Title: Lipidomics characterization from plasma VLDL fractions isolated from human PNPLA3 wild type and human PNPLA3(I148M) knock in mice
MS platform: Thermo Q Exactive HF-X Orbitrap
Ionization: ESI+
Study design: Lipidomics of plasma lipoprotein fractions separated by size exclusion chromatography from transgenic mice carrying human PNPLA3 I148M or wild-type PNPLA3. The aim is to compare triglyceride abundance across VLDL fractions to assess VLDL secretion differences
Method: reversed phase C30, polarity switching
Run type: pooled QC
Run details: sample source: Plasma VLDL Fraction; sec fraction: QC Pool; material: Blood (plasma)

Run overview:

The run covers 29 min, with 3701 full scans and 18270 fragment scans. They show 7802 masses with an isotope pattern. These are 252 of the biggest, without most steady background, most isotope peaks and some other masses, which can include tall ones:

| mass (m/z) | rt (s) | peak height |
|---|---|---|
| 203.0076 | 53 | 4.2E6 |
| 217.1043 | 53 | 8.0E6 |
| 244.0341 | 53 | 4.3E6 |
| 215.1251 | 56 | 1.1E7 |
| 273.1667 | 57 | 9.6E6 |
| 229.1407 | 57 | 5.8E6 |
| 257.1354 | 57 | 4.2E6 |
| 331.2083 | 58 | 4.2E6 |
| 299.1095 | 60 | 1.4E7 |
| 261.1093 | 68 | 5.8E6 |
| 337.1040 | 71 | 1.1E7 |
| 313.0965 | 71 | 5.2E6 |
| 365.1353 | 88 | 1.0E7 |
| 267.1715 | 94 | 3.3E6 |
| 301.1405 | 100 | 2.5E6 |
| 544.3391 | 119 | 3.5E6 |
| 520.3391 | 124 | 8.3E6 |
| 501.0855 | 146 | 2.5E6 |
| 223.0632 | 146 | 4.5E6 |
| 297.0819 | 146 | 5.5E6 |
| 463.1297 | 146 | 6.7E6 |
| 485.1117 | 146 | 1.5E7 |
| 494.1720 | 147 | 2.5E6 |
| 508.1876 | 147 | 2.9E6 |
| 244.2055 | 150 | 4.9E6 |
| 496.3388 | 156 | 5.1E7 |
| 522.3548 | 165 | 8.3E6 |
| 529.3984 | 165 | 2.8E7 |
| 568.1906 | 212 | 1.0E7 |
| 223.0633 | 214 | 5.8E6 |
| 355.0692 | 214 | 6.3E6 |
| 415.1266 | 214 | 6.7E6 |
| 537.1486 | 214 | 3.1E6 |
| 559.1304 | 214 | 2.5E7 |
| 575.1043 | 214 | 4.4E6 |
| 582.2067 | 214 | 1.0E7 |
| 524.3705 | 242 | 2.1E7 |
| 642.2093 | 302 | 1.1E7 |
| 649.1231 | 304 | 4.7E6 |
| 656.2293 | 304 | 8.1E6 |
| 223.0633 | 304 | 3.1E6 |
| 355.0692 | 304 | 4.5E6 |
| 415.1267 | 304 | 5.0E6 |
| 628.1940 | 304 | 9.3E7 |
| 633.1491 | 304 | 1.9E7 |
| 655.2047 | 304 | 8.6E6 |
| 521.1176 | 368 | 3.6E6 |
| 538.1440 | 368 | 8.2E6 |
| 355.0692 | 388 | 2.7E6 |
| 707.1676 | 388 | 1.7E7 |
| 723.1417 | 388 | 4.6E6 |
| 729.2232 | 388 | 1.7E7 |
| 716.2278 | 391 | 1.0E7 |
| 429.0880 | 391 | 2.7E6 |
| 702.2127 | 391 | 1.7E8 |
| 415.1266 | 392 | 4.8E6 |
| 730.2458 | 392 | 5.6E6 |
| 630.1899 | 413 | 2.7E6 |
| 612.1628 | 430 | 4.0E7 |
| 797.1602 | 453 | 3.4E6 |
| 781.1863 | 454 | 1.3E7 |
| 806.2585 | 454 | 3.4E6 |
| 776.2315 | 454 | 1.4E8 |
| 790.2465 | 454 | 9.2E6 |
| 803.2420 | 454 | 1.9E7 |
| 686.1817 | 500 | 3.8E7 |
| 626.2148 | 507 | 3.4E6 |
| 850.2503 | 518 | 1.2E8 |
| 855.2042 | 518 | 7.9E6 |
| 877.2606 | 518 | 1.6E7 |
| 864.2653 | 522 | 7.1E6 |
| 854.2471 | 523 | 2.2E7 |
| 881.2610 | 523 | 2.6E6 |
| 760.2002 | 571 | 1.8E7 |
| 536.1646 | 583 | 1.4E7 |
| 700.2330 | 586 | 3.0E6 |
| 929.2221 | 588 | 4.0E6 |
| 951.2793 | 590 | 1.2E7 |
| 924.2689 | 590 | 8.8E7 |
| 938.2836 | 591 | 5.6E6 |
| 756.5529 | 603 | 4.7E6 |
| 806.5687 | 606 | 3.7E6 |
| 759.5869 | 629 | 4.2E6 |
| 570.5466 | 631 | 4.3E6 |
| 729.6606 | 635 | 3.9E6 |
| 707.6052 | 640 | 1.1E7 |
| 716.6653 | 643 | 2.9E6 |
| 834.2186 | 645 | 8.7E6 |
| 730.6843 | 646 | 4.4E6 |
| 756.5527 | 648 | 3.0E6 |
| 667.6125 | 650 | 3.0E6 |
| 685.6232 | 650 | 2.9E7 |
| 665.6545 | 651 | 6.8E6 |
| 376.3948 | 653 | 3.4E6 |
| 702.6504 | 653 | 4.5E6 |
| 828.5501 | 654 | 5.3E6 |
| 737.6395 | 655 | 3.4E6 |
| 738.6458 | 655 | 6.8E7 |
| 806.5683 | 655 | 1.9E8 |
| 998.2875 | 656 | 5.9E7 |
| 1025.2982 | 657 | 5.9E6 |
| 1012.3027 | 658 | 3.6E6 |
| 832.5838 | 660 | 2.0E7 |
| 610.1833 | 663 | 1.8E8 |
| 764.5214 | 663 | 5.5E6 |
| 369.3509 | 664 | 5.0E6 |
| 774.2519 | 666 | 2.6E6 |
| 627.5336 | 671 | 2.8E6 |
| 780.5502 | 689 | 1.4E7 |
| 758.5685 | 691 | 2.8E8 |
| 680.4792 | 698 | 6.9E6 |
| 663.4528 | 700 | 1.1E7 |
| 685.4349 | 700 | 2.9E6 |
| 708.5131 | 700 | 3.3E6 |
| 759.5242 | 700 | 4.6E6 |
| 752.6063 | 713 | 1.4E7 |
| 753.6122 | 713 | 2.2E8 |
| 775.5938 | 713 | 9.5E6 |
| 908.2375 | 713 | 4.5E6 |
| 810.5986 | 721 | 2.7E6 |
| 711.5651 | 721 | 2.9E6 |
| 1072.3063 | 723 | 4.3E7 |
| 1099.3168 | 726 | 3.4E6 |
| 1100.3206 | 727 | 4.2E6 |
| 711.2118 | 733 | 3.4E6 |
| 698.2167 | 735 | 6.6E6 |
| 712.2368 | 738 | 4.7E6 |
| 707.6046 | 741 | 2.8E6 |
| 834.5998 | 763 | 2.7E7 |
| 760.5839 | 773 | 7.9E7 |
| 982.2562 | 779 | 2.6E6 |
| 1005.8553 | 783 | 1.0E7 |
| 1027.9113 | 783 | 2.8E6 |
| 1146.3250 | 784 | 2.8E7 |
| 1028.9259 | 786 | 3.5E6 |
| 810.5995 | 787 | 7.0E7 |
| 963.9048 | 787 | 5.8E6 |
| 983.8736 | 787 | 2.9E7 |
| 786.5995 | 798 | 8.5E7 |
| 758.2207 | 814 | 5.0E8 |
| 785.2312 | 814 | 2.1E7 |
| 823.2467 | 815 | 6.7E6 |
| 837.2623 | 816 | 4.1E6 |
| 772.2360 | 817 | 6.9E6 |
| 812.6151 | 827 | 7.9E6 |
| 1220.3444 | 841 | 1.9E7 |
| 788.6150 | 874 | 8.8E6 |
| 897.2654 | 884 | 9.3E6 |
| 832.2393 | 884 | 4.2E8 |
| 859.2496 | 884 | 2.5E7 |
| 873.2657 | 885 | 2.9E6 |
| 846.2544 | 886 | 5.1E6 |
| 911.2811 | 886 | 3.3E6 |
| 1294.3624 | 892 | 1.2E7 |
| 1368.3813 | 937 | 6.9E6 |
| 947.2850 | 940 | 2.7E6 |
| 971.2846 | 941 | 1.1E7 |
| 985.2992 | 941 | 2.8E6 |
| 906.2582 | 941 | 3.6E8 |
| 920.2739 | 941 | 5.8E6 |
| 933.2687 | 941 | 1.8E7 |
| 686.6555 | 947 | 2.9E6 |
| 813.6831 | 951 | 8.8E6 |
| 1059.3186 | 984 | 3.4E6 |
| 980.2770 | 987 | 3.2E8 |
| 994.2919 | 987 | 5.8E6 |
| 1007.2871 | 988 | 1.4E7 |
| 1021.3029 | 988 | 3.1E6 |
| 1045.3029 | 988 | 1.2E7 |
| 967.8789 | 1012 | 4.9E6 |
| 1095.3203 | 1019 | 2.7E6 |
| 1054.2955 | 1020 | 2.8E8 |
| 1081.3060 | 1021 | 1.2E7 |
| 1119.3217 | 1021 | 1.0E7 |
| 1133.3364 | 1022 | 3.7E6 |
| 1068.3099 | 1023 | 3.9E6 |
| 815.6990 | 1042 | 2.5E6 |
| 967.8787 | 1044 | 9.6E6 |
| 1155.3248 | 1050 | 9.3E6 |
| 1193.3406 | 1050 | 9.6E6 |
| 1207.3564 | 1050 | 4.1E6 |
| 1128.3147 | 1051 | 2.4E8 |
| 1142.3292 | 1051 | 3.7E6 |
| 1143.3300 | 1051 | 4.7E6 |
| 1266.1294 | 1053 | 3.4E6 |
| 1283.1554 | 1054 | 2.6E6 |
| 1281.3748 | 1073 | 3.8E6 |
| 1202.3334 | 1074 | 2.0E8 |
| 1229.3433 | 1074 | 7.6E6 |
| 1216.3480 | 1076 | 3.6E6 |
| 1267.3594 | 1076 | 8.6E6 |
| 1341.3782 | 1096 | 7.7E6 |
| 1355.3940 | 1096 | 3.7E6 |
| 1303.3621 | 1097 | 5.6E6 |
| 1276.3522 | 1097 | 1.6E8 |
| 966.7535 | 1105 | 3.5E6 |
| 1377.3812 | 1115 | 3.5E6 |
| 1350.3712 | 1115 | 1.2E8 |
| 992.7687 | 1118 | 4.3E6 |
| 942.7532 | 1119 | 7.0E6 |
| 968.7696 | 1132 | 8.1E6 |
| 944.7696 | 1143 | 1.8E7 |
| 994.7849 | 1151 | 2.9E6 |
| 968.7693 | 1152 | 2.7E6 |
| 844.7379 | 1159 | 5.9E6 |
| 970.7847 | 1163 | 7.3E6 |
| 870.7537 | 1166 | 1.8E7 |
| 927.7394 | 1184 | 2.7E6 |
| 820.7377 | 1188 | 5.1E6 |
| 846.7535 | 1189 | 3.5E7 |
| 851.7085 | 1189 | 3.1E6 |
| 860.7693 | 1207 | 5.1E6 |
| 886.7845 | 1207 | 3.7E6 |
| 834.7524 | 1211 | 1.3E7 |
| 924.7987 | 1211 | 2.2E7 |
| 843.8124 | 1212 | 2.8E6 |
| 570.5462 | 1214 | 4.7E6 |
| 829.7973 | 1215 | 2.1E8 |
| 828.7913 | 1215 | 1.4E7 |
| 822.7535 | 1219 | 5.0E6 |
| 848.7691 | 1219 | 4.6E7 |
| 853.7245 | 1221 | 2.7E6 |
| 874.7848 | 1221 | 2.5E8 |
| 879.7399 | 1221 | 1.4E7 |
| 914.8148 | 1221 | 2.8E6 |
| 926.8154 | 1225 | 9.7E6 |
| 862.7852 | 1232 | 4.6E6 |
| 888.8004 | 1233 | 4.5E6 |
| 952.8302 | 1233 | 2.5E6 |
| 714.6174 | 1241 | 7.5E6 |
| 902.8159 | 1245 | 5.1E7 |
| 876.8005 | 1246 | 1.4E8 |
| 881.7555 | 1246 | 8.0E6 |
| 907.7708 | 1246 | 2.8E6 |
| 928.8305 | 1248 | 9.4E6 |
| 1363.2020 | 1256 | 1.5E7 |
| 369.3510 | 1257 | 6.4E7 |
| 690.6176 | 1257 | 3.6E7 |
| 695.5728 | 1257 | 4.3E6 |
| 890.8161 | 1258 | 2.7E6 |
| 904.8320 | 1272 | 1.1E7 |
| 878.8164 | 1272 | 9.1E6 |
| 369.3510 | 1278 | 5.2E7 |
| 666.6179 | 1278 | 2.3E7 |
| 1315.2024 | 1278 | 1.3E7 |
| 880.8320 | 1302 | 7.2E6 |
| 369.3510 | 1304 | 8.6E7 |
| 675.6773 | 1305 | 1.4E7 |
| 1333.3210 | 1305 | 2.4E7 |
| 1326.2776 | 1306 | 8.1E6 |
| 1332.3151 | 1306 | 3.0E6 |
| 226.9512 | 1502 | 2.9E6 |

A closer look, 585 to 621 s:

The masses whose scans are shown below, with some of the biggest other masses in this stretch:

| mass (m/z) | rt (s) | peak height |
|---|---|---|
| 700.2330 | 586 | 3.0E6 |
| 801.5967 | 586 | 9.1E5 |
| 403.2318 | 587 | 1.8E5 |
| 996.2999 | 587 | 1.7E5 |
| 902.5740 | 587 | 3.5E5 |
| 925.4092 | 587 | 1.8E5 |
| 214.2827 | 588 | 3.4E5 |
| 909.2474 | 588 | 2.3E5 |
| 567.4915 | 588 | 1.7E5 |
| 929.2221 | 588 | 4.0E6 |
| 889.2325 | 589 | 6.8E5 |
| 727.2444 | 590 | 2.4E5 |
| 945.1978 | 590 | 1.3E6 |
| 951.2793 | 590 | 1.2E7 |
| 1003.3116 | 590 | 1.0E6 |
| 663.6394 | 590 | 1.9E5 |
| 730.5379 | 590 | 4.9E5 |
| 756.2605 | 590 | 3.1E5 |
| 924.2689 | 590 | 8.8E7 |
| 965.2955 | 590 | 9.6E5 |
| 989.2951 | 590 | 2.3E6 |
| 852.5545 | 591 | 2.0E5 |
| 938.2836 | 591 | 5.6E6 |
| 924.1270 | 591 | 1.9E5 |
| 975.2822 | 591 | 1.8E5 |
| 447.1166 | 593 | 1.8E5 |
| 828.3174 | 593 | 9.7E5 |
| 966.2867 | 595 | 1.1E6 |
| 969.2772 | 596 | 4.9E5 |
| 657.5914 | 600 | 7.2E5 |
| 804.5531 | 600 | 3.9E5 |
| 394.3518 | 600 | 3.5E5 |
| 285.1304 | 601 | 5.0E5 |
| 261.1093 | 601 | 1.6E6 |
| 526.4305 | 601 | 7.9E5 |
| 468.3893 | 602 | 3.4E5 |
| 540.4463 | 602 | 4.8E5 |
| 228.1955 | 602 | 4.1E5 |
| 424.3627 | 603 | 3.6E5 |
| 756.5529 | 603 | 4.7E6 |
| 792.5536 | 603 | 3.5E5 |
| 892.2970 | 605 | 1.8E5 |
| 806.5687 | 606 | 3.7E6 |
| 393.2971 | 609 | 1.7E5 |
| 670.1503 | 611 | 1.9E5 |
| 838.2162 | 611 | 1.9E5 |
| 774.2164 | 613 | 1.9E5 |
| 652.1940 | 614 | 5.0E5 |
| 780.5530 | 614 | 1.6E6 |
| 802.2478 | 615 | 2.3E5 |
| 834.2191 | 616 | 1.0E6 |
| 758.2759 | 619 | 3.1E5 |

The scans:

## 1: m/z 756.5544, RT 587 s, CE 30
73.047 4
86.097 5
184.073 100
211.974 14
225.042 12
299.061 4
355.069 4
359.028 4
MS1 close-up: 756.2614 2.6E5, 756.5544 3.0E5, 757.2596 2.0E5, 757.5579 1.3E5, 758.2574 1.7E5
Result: Fragments are those of a phosphatidylcholine. Mass fits PC 34:3, C42H78NO8P, as [M+H]+. Sum composition; the individual chains are not resolved.
Peak assignments:
  225.042 = C13H7NO3+•
  184.073 = C5H15NO4P+
  86.097 = C5H12N+

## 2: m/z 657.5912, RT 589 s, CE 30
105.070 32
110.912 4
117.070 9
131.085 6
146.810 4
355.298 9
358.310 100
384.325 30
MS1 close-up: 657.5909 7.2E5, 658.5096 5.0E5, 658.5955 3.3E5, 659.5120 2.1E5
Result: Ion formula probably C42H77N2O3+.

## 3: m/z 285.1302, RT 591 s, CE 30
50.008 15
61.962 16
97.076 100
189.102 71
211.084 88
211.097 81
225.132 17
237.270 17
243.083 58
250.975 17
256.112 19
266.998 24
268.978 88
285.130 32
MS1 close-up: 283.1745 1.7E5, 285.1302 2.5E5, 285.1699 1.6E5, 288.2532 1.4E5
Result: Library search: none. No formula scored well. Neutral losses: C3H6 to 243.083.

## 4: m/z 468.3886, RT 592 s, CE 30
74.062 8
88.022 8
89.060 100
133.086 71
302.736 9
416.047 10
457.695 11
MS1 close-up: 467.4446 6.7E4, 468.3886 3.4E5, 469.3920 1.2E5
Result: Ion formula probably C24H54NO7+.
Chance of each structure for C24H50O7 [M+NH4]+:
  Hexaethylene glycol monododecyl ether, CCCCCCCCCCCCOCCOCCOCCOCCOCCOCCO, p=16%
  other, p=84%

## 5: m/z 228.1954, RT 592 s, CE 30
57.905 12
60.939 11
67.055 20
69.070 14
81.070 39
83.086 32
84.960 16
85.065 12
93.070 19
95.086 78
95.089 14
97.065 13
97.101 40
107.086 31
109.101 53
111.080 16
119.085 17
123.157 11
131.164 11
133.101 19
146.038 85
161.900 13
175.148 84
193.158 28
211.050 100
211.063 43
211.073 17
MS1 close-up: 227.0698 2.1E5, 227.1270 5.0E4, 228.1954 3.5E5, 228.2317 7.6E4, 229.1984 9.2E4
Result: Ion formula C13H26NO2+; adduct and structure open.
Peak assignments:
  193.158 = C13H21O+ (H2O + NH3 lost)
  175.148 = C13H19+ (2 H2O + NH3 lost)
  133.101 = C10H13+
  119.085 = C9H11+
  111.080 = C7H11O+
  109.101 = C8H13+
  107.086 = C8H11+
  97.101 = C7H13+
  97.065 = C6H9O+
  95.086 = C7H11+
  93.070 = C7H9+
  85.065 = C5H9O+
  83.086 = C6H11+
  81.070 = C6H9+
  69.070 = C5H9+
  67.055 = C5H7+

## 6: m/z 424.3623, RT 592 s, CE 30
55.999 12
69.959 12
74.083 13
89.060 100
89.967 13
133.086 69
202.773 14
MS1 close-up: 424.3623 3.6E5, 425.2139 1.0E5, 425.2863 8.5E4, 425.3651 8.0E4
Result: Tentatively Laureth-5, CCCCCCCCCCCCOCCOCCOCCOCCOCCO or a related isomer (C22H46O6, [M+NH4]+).
Chance of each structure for C22H46O6 [M+NH4]+:
  Laureth-5, CCCCCCCCCCCCOCCOCCOCCOCCOCCO, p=14%
  other, p=86%

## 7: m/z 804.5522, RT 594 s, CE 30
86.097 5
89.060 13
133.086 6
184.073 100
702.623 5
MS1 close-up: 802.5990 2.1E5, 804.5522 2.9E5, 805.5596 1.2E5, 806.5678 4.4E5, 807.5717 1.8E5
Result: PC 38:7, C46H78NO8P, [M+H]+; phosphatidylcholine by its class-specific fragments.
Peak assignments:
  184.073 = C5H15NO4P+
  86.097 = C5H12N+

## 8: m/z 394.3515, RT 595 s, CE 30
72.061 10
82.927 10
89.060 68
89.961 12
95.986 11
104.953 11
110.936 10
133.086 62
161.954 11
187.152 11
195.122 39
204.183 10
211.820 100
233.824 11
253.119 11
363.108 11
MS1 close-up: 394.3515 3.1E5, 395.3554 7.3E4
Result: Ion formula C21H48NO5+; adduct and structure open. A better scan would help confirm this. Some main peaks are unassigned, so the spectrum may be mixed.

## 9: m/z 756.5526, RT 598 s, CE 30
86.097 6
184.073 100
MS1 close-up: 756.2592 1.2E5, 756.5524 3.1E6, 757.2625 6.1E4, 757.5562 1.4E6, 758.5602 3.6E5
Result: Lipid: PC 34:3 (C42H78NO8P, [M+H]+).
Peak assignments:
  184.073 = C5H15NO4P+
  86.097 = C5H12N+

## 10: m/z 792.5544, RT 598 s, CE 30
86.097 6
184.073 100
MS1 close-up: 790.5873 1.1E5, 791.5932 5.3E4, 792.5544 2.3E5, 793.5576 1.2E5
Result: Level 4: C45H79NO8P+.
Peak assignments:
  184.073 = C5H15NO4P+
  86.097 = C5H12N+

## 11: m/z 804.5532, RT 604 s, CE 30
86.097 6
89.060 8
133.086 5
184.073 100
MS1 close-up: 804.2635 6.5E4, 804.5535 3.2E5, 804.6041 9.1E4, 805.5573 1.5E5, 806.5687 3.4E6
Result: Level 3: PC 38:7 | C46H78NO8P | [M+H]+.
Peak assignments:
  184.073 = C5H15NO4P+
  86.097 = C5H12N+

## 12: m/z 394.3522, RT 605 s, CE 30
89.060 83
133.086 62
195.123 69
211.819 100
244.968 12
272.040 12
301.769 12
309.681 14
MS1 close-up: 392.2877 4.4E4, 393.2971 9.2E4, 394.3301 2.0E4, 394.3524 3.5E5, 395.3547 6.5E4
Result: Ion formula probably C21H48NO5+.
Chance of each structure for C21H44O5 [M+NH4]+:
  2-[2-[2-(2-tridecoxyethoxy)ethoxy]ethoxy]ethanol, CCCCCCCCCCCCCOCCOCCOCCOCCO, p=27%
  other, p=73%
Peak assignments:
  195.123 = C8H19O5+

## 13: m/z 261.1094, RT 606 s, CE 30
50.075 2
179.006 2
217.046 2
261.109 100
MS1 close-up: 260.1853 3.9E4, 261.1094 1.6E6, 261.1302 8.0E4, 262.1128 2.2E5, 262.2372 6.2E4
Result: Ion formula C13H18NaO4+; adduct and structure open. This ion alone may not settle the call.

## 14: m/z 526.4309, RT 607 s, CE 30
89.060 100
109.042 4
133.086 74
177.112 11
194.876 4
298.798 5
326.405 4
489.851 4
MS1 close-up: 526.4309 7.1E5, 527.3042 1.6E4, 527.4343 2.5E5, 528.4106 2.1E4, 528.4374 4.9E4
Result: Ion C27H60NO8+, likely [M+NH4]+ of C27H56O8; structure open. Class: Organooxygen compounds.
Chance of each structure for C27H56O8 [M+NH4]+:
  CCCCCCCCCCCCCOCCOCCOCCOCCOCCOCCOCCO, p=19%
  CCCCCCCCCCCC(C)OCCOCCOCCOCCOCCOCCOCCO (in silico), p=10%
  other, p=71%

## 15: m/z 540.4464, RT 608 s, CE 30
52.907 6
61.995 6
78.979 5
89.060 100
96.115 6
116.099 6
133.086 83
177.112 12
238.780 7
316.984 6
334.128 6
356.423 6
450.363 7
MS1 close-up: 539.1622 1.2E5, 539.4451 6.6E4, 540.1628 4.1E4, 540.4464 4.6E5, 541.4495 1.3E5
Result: Ion formula probably C28H62NO8+. This spectrum alone may not be enough to confirm it.
Chance of each structure for C28H58O8 [M+NH4]+:
  Poly THF n7, OCCCCOCCCCOCCCCOCCCCOCCCCOCCCCOCCCCO, p=16%
  other, p=84%

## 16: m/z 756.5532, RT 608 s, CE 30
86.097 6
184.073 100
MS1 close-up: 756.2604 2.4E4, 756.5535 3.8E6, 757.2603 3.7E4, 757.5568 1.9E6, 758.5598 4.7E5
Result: [M+H]+ of PC 34:3, C42H78NO8P (rule-based lipid annotation).
Peak assignments:
  184.073 = C5H15NO4P+
  86.097 = C5H12N+

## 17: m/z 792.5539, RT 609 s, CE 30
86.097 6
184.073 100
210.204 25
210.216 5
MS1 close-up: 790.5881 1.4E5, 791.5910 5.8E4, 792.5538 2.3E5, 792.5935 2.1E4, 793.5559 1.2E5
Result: Precursor ion composition C45H79NO8P+; no structure assigned.
Peak assignments:
  184.073 = C5H15NO4P+
  86.097 = C5H12N+

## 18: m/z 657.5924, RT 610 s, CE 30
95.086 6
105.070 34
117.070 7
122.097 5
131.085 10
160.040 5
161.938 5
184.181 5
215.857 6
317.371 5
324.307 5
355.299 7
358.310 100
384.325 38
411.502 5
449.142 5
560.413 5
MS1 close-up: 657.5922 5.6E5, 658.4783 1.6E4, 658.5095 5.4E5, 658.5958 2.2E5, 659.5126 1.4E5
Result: Ion formula probably C42H77N2O3+.

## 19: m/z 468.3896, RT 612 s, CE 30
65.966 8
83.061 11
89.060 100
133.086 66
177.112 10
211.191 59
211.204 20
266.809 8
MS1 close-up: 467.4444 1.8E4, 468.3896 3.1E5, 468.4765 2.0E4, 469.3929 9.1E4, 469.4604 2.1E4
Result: Tentatively Hexaethylene glycol monododecyl ether, CCCCCCCCCCCCOCCOCCOCCOCCOCCOCCO or a related isomer (C24H50O7, [M+NH4]+). Class: Organooxygen compounds.
Chance of each structure for C24H50O7 [M+NH4]+:
  Hexaethylene glycol monododecyl ether, CCCCCCCCCCCCOCCOCCOCCOCCOCCOCCO, p=27%
  other, p=73%

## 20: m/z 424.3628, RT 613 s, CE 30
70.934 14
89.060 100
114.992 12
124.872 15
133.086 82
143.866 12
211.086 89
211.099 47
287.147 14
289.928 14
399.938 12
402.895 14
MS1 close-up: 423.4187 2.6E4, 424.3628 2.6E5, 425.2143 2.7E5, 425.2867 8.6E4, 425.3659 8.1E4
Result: Tentatively Laureth-5, CCCCCCCCCCCCOCCOCCOCCOCCOCCO or a related isomer (C22H46O6, [M+NH4]+).

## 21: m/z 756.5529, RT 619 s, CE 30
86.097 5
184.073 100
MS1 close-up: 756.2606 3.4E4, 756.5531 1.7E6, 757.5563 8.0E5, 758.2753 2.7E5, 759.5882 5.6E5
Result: [M+H]+ of PC 34:3, C42H78NO8P (rule-based lipid annotation).
Peak assignments:
  184.073 = C5H15NO4P+
  86.097 = C5H12N+

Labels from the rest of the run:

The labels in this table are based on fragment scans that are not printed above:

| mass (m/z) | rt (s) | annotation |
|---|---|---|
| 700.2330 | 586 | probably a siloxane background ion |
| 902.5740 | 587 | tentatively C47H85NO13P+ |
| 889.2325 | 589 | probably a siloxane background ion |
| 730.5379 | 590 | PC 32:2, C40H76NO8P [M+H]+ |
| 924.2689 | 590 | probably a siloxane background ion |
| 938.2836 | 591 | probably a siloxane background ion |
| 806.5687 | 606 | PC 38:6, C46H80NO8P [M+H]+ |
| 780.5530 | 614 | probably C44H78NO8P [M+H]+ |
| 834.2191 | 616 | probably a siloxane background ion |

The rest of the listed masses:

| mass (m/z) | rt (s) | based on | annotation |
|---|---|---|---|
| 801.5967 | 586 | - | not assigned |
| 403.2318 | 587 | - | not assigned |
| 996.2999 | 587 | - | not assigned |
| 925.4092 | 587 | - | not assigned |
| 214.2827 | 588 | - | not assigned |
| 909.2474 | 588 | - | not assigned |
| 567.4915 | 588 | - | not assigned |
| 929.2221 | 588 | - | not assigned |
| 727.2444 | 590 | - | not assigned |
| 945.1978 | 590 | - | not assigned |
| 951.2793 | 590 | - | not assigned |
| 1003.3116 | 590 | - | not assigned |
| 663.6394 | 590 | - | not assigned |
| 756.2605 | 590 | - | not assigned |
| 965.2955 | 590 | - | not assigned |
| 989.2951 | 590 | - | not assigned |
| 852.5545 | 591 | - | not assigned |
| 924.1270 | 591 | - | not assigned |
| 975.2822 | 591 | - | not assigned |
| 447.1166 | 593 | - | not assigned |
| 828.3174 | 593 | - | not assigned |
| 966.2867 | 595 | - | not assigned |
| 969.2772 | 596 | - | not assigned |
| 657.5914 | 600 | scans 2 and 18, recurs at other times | tentatively C42H77N2O3+ (perhaps background, or a peak's tail) |
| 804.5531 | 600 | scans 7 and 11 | PC 38:7, C46H78NO8P [M+H]+ |
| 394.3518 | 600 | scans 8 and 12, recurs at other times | probably C21H48NO5+ (the spectrum may be mixed) (perhaps background, or a peak's tail) |
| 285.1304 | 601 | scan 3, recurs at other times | not assigned (perhaps background, or a peak's tail) |
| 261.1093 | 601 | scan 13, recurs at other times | probably C13H18NaO4+ (perhaps background, or a peak's tail) |
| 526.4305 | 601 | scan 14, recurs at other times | probably C27H56O8 [M+NH4]+ (perhaps background, or a peak's tail) |
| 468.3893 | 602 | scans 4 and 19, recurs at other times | tentatively Hexaethylene glycol monododecyl ether or an isomer, C24H50O7 [M+NH4]+, usually a lab contaminant (perhaps background, or a peak's tail) |
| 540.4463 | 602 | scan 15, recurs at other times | tentatively C28H62NO8+ (perhaps background, or a peak's tail) |
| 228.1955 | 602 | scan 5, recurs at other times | C13H26NO2+ (perhaps background, or a peak's tail) |
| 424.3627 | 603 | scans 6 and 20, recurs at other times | tentatively Laureth-5 or an isomer, C22H46O6 [M+NH4]+, usually a lab contaminant (perhaps background, or a peak's tail) |
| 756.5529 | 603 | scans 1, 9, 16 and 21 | PC 34:3, C42H78NO8P [M+H]+ |
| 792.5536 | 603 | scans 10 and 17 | C45H79NO8P+ |
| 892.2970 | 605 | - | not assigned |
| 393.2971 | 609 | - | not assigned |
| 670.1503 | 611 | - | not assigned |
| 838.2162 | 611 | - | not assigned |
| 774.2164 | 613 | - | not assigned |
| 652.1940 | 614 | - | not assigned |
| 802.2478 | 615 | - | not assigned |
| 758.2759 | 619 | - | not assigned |